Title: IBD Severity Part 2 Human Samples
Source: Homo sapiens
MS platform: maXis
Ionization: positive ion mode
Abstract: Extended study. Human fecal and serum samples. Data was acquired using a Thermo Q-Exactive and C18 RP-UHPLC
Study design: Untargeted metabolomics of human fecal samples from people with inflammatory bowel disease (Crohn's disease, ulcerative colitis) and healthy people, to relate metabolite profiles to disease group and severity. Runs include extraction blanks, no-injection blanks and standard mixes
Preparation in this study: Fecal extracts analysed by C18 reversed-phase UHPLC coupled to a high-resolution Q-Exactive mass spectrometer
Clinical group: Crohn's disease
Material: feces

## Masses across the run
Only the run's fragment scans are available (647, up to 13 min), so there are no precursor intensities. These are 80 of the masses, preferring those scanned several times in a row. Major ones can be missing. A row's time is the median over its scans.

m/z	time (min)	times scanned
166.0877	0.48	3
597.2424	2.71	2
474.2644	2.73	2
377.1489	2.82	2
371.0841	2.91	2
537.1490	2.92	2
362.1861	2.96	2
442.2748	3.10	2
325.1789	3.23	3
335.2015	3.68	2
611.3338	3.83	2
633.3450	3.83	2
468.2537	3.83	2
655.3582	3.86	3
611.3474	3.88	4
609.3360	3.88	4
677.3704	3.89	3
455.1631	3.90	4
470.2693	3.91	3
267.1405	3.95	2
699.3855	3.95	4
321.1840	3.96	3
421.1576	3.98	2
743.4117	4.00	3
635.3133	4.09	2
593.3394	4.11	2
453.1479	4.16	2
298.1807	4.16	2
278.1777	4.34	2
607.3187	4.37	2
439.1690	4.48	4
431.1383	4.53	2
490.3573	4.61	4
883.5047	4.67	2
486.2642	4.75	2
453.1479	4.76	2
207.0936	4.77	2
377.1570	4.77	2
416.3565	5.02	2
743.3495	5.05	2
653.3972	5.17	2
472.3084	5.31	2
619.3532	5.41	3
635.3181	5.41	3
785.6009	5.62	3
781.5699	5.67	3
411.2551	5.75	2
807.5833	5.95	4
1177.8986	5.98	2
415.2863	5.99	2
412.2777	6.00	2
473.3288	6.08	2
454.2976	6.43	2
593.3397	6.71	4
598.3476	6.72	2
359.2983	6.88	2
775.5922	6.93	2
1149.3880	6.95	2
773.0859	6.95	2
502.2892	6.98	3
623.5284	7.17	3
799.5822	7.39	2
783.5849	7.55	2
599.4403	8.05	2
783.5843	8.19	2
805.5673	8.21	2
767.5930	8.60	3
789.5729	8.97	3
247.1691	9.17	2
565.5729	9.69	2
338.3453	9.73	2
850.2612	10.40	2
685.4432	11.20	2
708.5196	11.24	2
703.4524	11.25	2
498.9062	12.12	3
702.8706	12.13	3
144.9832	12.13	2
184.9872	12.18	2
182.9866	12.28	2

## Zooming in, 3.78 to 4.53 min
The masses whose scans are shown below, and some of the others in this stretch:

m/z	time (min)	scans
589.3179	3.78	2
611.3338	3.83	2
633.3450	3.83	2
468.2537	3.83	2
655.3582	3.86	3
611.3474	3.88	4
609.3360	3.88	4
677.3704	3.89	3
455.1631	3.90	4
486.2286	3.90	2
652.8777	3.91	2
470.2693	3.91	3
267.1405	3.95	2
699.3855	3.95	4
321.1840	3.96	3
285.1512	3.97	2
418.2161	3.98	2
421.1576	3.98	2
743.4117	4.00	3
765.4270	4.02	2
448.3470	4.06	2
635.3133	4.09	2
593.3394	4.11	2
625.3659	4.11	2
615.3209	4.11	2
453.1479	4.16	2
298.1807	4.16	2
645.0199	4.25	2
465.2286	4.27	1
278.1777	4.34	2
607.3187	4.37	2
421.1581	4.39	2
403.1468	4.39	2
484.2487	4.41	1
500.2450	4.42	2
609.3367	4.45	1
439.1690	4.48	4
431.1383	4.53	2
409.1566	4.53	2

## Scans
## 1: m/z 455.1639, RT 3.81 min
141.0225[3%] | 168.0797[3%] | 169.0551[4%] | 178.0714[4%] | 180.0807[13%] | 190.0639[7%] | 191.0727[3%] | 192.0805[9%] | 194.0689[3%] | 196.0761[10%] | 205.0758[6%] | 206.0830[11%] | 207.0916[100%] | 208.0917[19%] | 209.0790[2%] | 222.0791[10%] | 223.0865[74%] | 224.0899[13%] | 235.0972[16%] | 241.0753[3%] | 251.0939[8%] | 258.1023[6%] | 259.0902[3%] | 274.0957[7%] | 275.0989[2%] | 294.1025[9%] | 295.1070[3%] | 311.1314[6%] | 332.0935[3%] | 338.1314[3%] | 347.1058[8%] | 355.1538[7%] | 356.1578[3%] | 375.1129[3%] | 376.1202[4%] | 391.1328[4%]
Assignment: C22H24ClN6O3+; most likely C22H23ClN6O3 as [M+H]+. No structure assigned. Class: Azoles.
Peak assignments:
  347.1058 = C20H16ClN4+
  311.1314 = C19H20ClN2+
  294.1025 = C20H12N3+
  258.1023 = C17H12N3+
  251.0939 = C13H16ClN2O+
  235.0972 = C14H11N4+
  223.0865 = C14H11N2O+
  222.0791 = C11H13ClN3+
  207.0916 = C14H11N2+
  206.0830 = C14H10N2+•
  205.0758 = C14H9N2+
  196.0761 = C13H10NO+
  192.0805 = C14H10N+
  190.0639 = C14H8N+
  180.0807 = C13H10N+

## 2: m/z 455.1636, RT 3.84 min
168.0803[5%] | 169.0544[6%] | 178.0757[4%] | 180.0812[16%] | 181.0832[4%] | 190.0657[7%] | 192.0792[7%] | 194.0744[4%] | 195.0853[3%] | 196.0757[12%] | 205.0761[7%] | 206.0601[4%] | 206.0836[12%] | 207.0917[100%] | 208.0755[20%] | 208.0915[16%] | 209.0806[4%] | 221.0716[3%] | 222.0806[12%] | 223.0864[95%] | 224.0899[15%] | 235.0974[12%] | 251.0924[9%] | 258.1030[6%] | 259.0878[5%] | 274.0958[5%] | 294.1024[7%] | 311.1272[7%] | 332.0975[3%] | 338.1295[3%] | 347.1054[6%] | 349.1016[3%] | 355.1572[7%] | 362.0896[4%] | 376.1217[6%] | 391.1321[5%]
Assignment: C22H24ClN6O3+; most likely C22H23ClN6O3 as [M+H]+. No structure assigned. Class: Azoles.
Peak assignments:
  347.1054 = C20H16ClN4+
  311.1272 = C14H20ClN4O2+
  294.1024 = C20H12N3+
  259.0878 = C16H16ClO+
  258.1030 = C17H12N3+
  251.0924 = C14H11N4O+
  235.0974 = C14H11N4+
  223.0864 = C14H11N2O+
  222.0806 = C13H15ClO+•
  208.0755 = C14H10NO+
  207.0917 = C14H11N2+
  206.0836 = C14H10N2+•
  206.0601 = C14H8NO+
  205.0761 = C14H9N2+
  196.0757 = C13H10NO+
  192.0792 = C8H15ClNO2+
  190.0657 = C14H8N+
  180.0812 = C13H10N+
  168.0803 = C12H10N+

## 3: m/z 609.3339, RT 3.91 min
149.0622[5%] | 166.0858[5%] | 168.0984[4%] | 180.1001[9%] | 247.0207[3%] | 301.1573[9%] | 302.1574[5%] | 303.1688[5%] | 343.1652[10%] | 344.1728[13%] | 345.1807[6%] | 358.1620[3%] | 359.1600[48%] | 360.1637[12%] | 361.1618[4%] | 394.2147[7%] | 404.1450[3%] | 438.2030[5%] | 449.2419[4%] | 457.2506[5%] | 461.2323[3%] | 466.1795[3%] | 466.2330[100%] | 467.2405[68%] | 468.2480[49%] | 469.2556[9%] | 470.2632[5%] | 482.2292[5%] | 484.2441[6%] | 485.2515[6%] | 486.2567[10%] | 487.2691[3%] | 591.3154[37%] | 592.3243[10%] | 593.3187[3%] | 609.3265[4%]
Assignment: C33H45N4O7+; most likely C33H44N4O7 as [M+H]+. No structure assigned. Class: Tetrapyrroles and derivatives.
Peak assignments:
  609.3265 = C33H45N4O7+ precursor
  591.3154 = C33H43N4O6+ loss of H2O
  484.2441 = C26H34N3O6+
  470.2632 = C26H36N3O5+
  468.2480 = C26H34N3O5+
  466.2330 = C26H32N3O5+
  449.2419 = C27H33N2O4+
  359.1600 = C19H23N2O5+
  345.1807 = C19H25N2O4+
  344.1728 = C19H24N2O4+•
  343.1652 = C19H23N2O4+
  303.1688 = C17H23N2O3+
  301.1573 = C22H21O+
  168.0984 = C4H14N3O4+
  166.0858 = C9H12NO2+

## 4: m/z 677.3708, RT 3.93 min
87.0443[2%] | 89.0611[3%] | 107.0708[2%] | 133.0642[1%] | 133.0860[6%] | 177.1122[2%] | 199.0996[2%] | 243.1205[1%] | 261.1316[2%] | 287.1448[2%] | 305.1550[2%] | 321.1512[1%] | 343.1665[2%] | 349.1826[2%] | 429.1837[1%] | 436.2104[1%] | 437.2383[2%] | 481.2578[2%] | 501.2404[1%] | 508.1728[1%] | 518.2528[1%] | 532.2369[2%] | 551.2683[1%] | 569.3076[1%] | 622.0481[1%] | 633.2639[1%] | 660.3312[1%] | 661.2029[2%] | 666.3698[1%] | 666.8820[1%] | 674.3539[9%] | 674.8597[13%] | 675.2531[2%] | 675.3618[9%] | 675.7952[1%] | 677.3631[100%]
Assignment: Fragments with one fitting formula: 133.0860 C6H13O3+, 87.0443 C4H7O2+. Often a marker: 133.0860 (polyethylene glycol unit); isomers are possible.

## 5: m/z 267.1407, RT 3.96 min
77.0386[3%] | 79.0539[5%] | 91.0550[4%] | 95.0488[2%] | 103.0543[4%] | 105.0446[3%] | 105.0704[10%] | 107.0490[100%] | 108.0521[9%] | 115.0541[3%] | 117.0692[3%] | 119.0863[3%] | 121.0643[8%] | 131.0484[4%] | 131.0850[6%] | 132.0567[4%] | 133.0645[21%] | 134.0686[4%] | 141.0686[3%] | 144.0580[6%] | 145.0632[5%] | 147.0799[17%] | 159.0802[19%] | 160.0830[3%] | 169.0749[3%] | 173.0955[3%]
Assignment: C18H19O2+; most likely C18H18O2 as [M+H]+. No structure assigned.
Peak assignments:
  159.0802 = C11H11O+
  147.0799 = C10H11O+
  133.0645 = C9H9O+
  131.0850 = C10H11+
  131.0484 = C9H7O+
  121.0643 = C8H9O+
  107.0490 = C7H7O+
  105.0704 = C8H9+
  103.0543 = C8H7+
  91.0550 = C7H7+
  79.0539 = C6H7+
Ranked candidates for C18H18O2 [M+H]+:
  4b,5,6,10b,11,12-hexahydrochrysene-2,8-diol, Oc1ccc2c(c1)CCC1c3ccc(O)cc3CCC21 0.08
  Oc1ccc2c(c1)CCC1(C2)Cc2ccc(O)cc2C1 0.05
  Oc1ccc2c(c1)CC1(CC2)Cc2ccc(O)cc2C1 0.04
  something else 0.83

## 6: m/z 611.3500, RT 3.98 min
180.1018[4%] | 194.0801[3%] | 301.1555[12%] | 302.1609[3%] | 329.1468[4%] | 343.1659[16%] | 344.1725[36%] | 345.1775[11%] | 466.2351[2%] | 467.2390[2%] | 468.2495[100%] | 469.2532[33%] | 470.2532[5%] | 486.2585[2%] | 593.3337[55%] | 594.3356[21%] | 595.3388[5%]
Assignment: C33H47N4O7+; most likely C33H46N4O7 as [M+H]+. No structure assigned. Class: Tetrapyrroles and derivatives.
Peak assignments:
  593.3337 = C33H45N4O6+ loss of H2O
  468.2495 = C26H34N3O5+
  344.1725 = C19H24N2O4+•
  343.1659 = C19H23N2O4+
Ranked candidates for C33H46N4O7 [M+H]+:
  CCC1C(C=C2NC(Cc3[nH]c(CC4NC(=O)C(C(C)O)=C4C)c(C)c3CCC(=O)O)=C(CCC(=O)O)C2C)NC(=O)C1C 0.06
  CC=C1C(O)NC(Cc2[nH]c(C=c3[nH]c(=C(O)C4NC(=O)C(C)C4CC)c(C)c3CCC(=O)O)c(CCC(=O)O)c2C)C1C 0.06
  something else 0.88

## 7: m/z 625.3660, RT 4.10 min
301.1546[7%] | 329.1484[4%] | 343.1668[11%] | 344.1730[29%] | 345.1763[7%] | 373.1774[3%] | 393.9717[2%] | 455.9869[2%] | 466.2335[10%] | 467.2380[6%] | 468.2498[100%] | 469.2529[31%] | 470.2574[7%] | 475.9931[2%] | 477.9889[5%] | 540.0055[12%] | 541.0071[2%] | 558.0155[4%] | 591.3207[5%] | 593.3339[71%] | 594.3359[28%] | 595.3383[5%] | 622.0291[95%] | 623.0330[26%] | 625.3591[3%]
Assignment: C34H49N4O7+; most likely C34H48N4O7 as [M+H]+. No structure assigned. Class: Tetrapyrroles and derivatives.
Peak assignments:
  625.3591 = C34H49N4O7+ precursor
  593.3339 = C33H45N4O6+ loss of CH4O
  466.2335 = C26H32N3O5+
  344.1730 = C19H24N2O4+•
  343.1668 = C22H21N3O+•
  301.1546 = C17H21N2O3+

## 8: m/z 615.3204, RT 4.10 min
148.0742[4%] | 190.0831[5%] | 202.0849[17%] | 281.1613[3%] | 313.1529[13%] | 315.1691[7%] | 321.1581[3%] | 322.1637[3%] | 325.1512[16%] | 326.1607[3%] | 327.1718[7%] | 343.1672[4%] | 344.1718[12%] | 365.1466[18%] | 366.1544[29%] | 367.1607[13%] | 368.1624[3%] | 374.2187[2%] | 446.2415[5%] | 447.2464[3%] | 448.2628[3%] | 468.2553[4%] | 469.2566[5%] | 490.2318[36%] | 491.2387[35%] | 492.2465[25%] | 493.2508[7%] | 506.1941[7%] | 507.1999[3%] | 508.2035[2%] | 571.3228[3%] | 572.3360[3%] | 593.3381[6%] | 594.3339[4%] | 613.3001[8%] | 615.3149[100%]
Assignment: [M+Na]+ of C33H44N4O6; best candidate, uncertain: Urobilinogen, CCC1=C(C)C(Cc2[nH]c(Cc3[nH]c(CC4NC(=O)C(C)=C4CC)c(C)c3CCC(=O)O)c(CCC(=O)O)c2C)NC1=O. Class: Tetrapyrroles and derivatives.
Peak assignments:
  615.3149 = C33H44N4NaO6+ precursor
  571.3228 = C32H44N4NaO4+ loss of CO2
  492.2465 = C26H35N3NaO5+
  491.2387 = C28H36NaO6+
  469.2566 = C27H34N4NaO2+
  448.2628 = C32H34NO+
  447.2464 = C22H36N2NaO6+
  446.2415 = C25H33N3NaO3+
  374.2187 = C22H29N3NaO+
  366.1544 = C19H23N2NaO4+•
  365.1466 = C19H22N2NaO4+
  344.1718 = C20H23N3NaO+
  343.1672 = C22H24NaO2+
  327.1718 = C22H24NaO+
  322.1637 = C17H24NO5+
  321.1581 = C18H22N2NaO2+
  315.1691 = C18H23N2O3+
  313.1529 = C16H22N2NaO3+
  202.0849 = C10H10N4O+•
  190.0831 = C9H13NNaO2+
Ranked candidates for C33H44N4O6 [M+Na]+:
  Urobilinogen, CCC1=C(C)C(Cc2[nH]c(Cc3[nH]c(CC4NC(=O)C(C)=C4CC)c(C)c3CCC(=O)O)c(CCC(=O)O)c2C)NC1=O 0.60
  CCC1=C(C)C(Cc2[nH]c(Cc3[nH]c(CC4NC(=O)C(CC)=C4C)c(C)c3CCC(=O)O)c(CCC(=O)O)c2C)NC1=O 0.05
  something else 0.35

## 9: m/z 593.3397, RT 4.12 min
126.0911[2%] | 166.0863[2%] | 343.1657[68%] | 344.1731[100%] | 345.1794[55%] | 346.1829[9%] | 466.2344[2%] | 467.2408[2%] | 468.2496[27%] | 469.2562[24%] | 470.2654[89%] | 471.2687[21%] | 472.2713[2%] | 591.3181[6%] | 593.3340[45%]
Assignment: Elutes with scan 8, and the two masses fit one molecule, C33H44N4O6, as [M+Na]+ there and [M+H]+ here. The ion is then C33H45N4O6+.
Peak assignments:
  593.3340 = C33H45N4O6+ precursor
  470.2654 = C26H36N3O5+
  468.2496 = C26H34N3O5+
  345.1794 = C19H25N2O4+
  344.1731 = C19H24N2O4+•
  343.1657 = C19H23N2O4+
Ranked candidates for C33H44N4O6 [M+H]+:
  Urobilinogen, CCC1=C(C)C(Cc2[nH]c(Cc3[nH]c(CC4NC(=O)C(C)=C4CC)c(C)c3CCC(=O)O)c(CCC(=O)O)c2C)NC1=O 0.49
  CCC1=C(C)C(Cc2[nH]c(Cc3[nH]c(CC4NC(=O)C(CC)=C4C)c(C)c3CCC(=O)O)c(CCC(=O)O)c2C)NC1=O 0.03
  CCC=C(C)C(Cc1[nH]c(C=C2N=C(CC3NC(=O)C(C)=C3CC)C(C)=C2CCC(=O)O)c(CCC(=O)O)c1C)NC=O 0.03
  something else 0.45

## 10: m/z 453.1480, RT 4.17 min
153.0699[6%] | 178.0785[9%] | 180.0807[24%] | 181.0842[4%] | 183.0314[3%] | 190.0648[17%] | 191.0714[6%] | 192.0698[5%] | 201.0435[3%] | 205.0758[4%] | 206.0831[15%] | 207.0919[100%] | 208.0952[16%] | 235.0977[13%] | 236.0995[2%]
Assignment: Composition C22H22ClN6O3+; not identified further.
Peak assignments:
  235.0977 = C14H11N4+
  207.0919 = C14H11N2+
  206.0831 = C14H10N2+•
  205.0758 = C14H9N2+
  190.0648 = C14H8N+
  180.0807 = C13H10N+
  153.0699 = C12H9+

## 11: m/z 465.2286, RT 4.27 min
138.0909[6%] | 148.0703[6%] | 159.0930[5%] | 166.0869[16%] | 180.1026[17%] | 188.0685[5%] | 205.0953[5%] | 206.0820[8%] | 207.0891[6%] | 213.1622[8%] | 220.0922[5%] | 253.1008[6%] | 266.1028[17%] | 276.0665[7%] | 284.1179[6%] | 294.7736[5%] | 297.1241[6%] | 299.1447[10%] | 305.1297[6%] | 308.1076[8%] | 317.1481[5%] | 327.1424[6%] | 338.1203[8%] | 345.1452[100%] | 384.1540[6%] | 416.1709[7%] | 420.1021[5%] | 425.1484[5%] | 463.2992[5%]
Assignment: Best ion formula, uncertain: C24H29N6O4+.
Peak assignments:
  416.1709 = C23H22N5O3+
  345.1452 = C19H17N6O+
  284.1179 = C19H14N3+
  266.1028 = C14H12N5O+
  253.1008 = C20H13+
  180.1026 = C10H14NO2+
  166.0869 = C9H12NO2+
  138.0909 = C8H12NO+

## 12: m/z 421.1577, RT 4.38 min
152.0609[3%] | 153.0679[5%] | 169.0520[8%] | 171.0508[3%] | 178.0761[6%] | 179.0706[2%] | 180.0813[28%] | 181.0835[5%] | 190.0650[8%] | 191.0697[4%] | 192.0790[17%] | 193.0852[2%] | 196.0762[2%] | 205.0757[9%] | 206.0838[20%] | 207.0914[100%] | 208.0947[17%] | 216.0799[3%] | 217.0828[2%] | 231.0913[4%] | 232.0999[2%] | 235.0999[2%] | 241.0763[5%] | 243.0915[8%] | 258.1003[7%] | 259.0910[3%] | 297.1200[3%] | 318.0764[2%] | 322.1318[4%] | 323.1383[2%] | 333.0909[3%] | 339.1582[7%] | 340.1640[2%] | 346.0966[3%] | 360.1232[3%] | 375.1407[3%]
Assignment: [M+H]+ of C22H21ClN6O, probably Losartan Carboxaldehyde, CCCCc1nc(Cl)c(C=O)n1Cc1ccc(-c2ccccc2-c2nn[nH]n2)cc1. Class: Azoles.
Peak assignments:
  243.0915 = C17H11N2+
  241.0763 = C17H9N2+
  207.0914 = C14H11N2+
  206.0838 = C14H10N2+•
  205.0757 = C14H9N2+
  190.0650 = C14H8N+
  180.0813 = C13H10N+
  169.0520 = C8H10ClN2+
Ranked candidates for C22H21ClN6O [M+H]+:
  Losartan Carboxaldehyde, CCCCc1nc(Cl)c(C=O)n1Cc1ccc(-c2ccccc2-c2nn[nH]n2)cc1 0.74
  something else 0.26

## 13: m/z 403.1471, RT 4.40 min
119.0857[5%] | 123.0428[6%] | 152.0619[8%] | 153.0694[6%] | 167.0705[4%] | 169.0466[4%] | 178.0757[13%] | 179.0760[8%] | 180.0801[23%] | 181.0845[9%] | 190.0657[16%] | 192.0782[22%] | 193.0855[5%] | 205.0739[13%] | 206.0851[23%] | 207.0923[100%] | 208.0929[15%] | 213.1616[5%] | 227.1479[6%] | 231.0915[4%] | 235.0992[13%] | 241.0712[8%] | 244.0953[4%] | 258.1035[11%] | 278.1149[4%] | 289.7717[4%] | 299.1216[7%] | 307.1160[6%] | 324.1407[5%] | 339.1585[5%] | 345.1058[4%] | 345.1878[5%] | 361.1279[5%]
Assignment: Elutes with scan 12, and the two masses fit one molecule, C22H21ClN6O, as [M+H]+ there and [M+H-H2O]+ here. That would make the ion C22H20ClN6+.
Peak assignments:
  258.1035 = C16H17ClN+
  231.0915 = C16H11N2+
  206.0851 = C13H15Cl+•
  190.0657 = C14H8N+
  180.0801 = C13H10N+
  153.0694 = C12H9+
  119.0857 = C9H11+
Ranked candidates:
  CCC=Cc1nc(Cl)c(CO)n1Cc1ccc(-c2ccccc2-c2nn[nH]n2)cc1 as [M+H-H2O]+ 0.16
  C#CCCc1nc(Cl)c(C)n1Cc1ccc(-c2ccccc2-c2nn[nH]n2)cc1 as [M+H]+ (in silico) 0.07
  something else 0.77

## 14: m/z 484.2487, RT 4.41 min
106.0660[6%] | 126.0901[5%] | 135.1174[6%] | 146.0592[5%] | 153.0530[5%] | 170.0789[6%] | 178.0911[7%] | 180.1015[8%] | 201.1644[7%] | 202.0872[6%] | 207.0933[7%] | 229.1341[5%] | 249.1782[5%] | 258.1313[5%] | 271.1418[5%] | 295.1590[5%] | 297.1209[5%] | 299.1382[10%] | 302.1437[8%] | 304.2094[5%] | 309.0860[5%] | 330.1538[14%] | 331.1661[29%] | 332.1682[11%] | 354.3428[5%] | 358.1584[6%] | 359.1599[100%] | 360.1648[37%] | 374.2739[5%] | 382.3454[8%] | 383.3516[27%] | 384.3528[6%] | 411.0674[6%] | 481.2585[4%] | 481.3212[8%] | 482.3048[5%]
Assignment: Best ion formula, uncertain: C26H34N3O6+.

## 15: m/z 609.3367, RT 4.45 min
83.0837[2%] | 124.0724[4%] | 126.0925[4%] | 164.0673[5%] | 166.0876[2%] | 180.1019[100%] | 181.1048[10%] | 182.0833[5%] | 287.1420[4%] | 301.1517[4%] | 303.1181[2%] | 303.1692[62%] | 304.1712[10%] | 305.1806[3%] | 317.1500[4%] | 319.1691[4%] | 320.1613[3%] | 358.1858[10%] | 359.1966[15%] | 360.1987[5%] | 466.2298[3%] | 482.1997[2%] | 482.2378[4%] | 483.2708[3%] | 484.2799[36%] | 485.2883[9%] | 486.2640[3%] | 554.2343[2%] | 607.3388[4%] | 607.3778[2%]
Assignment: C33H45N4O7+; most likely C33H44N4O7 as [M+H]+. No structure assigned. Class: Tetrapyrroles and derivatives.
Peak assignments:
  485.2883 = C29H41O6+
  484.2799 = C27H38N3O5+
  359.1966 = C20H27N2O4+
  358.1858 = C17H28NO7+
  317.1500 = C17H21N2O4+
  303.1692 = C17H23N2O3+
  180.1019 = C10H14NO2+
  164.0673 = C4H10N3O4+

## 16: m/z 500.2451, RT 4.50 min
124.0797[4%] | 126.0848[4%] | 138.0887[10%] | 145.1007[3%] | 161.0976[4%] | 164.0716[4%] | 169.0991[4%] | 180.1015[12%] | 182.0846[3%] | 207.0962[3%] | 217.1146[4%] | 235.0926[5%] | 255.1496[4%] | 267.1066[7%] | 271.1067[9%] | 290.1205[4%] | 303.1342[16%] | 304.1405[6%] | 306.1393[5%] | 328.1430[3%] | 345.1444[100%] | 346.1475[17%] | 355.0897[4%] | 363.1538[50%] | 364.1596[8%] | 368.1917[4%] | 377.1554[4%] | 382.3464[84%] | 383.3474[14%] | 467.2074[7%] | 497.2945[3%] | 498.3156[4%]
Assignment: Best ion formula, uncertain: C26H34N3O7+. This scan alone may not settle the call.
Peak assignments:
  363.1538 = C18H23N2O6+
  345.1444 = C18H21N2O5+
  303.1342 = C16H19N2O4+
  271.1067 = C15H15N2O3+
  255.1496 = C16H19N2O+
  235.0926 = C8H15N2O6+
  180.1015 = C10H14NO2+

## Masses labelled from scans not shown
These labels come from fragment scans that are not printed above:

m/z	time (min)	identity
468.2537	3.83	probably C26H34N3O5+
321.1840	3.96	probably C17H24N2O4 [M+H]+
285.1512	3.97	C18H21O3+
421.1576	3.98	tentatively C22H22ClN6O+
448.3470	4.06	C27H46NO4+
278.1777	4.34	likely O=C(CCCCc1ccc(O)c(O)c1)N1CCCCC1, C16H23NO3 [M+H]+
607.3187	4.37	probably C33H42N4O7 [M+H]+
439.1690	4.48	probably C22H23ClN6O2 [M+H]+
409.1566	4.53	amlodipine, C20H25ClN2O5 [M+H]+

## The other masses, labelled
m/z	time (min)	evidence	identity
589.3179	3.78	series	probably a PEG-type polymer or detergent, one of a series with steps of C2H4O
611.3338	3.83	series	probably a PEG-type polymer or detergent, one of a series with steps of C2H4O
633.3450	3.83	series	probably a PEG-type polymer or detergent, one of a series with steps of C2H4O
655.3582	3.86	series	probably a PEG-type polymer or detergent, one of a series with steps of C2H4O
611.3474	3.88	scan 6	probably C33H46N4O7 [M+H]+
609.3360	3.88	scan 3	probably C33H44N4O7 [M+H]+
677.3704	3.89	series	probably a PEG-type polymer or detergent, one of a series with steps of C2H4O
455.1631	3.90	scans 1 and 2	probably C22H23ClN6O3 [M+H]+
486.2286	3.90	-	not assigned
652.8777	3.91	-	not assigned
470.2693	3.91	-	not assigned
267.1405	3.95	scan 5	probably C18H18O2 [M+H]+
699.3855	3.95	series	probably a PEG-type polymer or detergent, one of a series with steps of C2H4O
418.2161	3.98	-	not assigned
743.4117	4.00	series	probably a PEG-type polymer or detergent, one of a series with steps of C2H4O
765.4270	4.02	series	probably a PEG-type polymer or detergent, one of a series with steps of C2H4O
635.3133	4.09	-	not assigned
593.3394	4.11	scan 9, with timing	probably [M+H]+ of the molecule that gives 615.3209 (tentatively Urobilinogen)
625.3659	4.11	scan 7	probably C34H48N4O7 [M+H]+
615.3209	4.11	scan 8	tentatively Urobilinogen, C33H44N4O6 [M+Na]+
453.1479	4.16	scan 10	C22H22ClN6O3+
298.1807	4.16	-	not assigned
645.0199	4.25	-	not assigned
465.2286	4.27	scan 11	tentatively C24H29N6O4+
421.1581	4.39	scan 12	likely Losartan Carboxaldehyde, C22H21ClN6O [M+H]+
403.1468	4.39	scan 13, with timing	probably [M+H-H2O]+ of the molecule that gives 421.1581 (likely Losartan Carboxaldehyde)
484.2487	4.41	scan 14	tentatively C26H34N3O6+
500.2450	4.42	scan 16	tentatively C26H34N3O7+
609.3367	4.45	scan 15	probably C33H44N4O7 [M+H]+
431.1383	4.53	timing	probably [M+Na]+ of the molecule that gives 409.1566 (amlodipine)

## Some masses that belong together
- At 4.11 min, 2 masses probably come from one molecule, tentatively Urobilinogen (C33H44N4O6): 615.3209 [M+Na]+ and 593.3394 [M+H]+.
- At 4.39 min, 2 masses probably come from one molecule, likely Losartan Carboxaldehyde (C22H21ClN6O): 421.1581 [M+H]+ and 403.1468 [M+H-H2O]+.
- At 4.53 min, 2 masses probably come from one molecule, amlodipine (C20H25ClN2O5): 409.1566 [M+H]+ and 431.1383 [M+Na]+.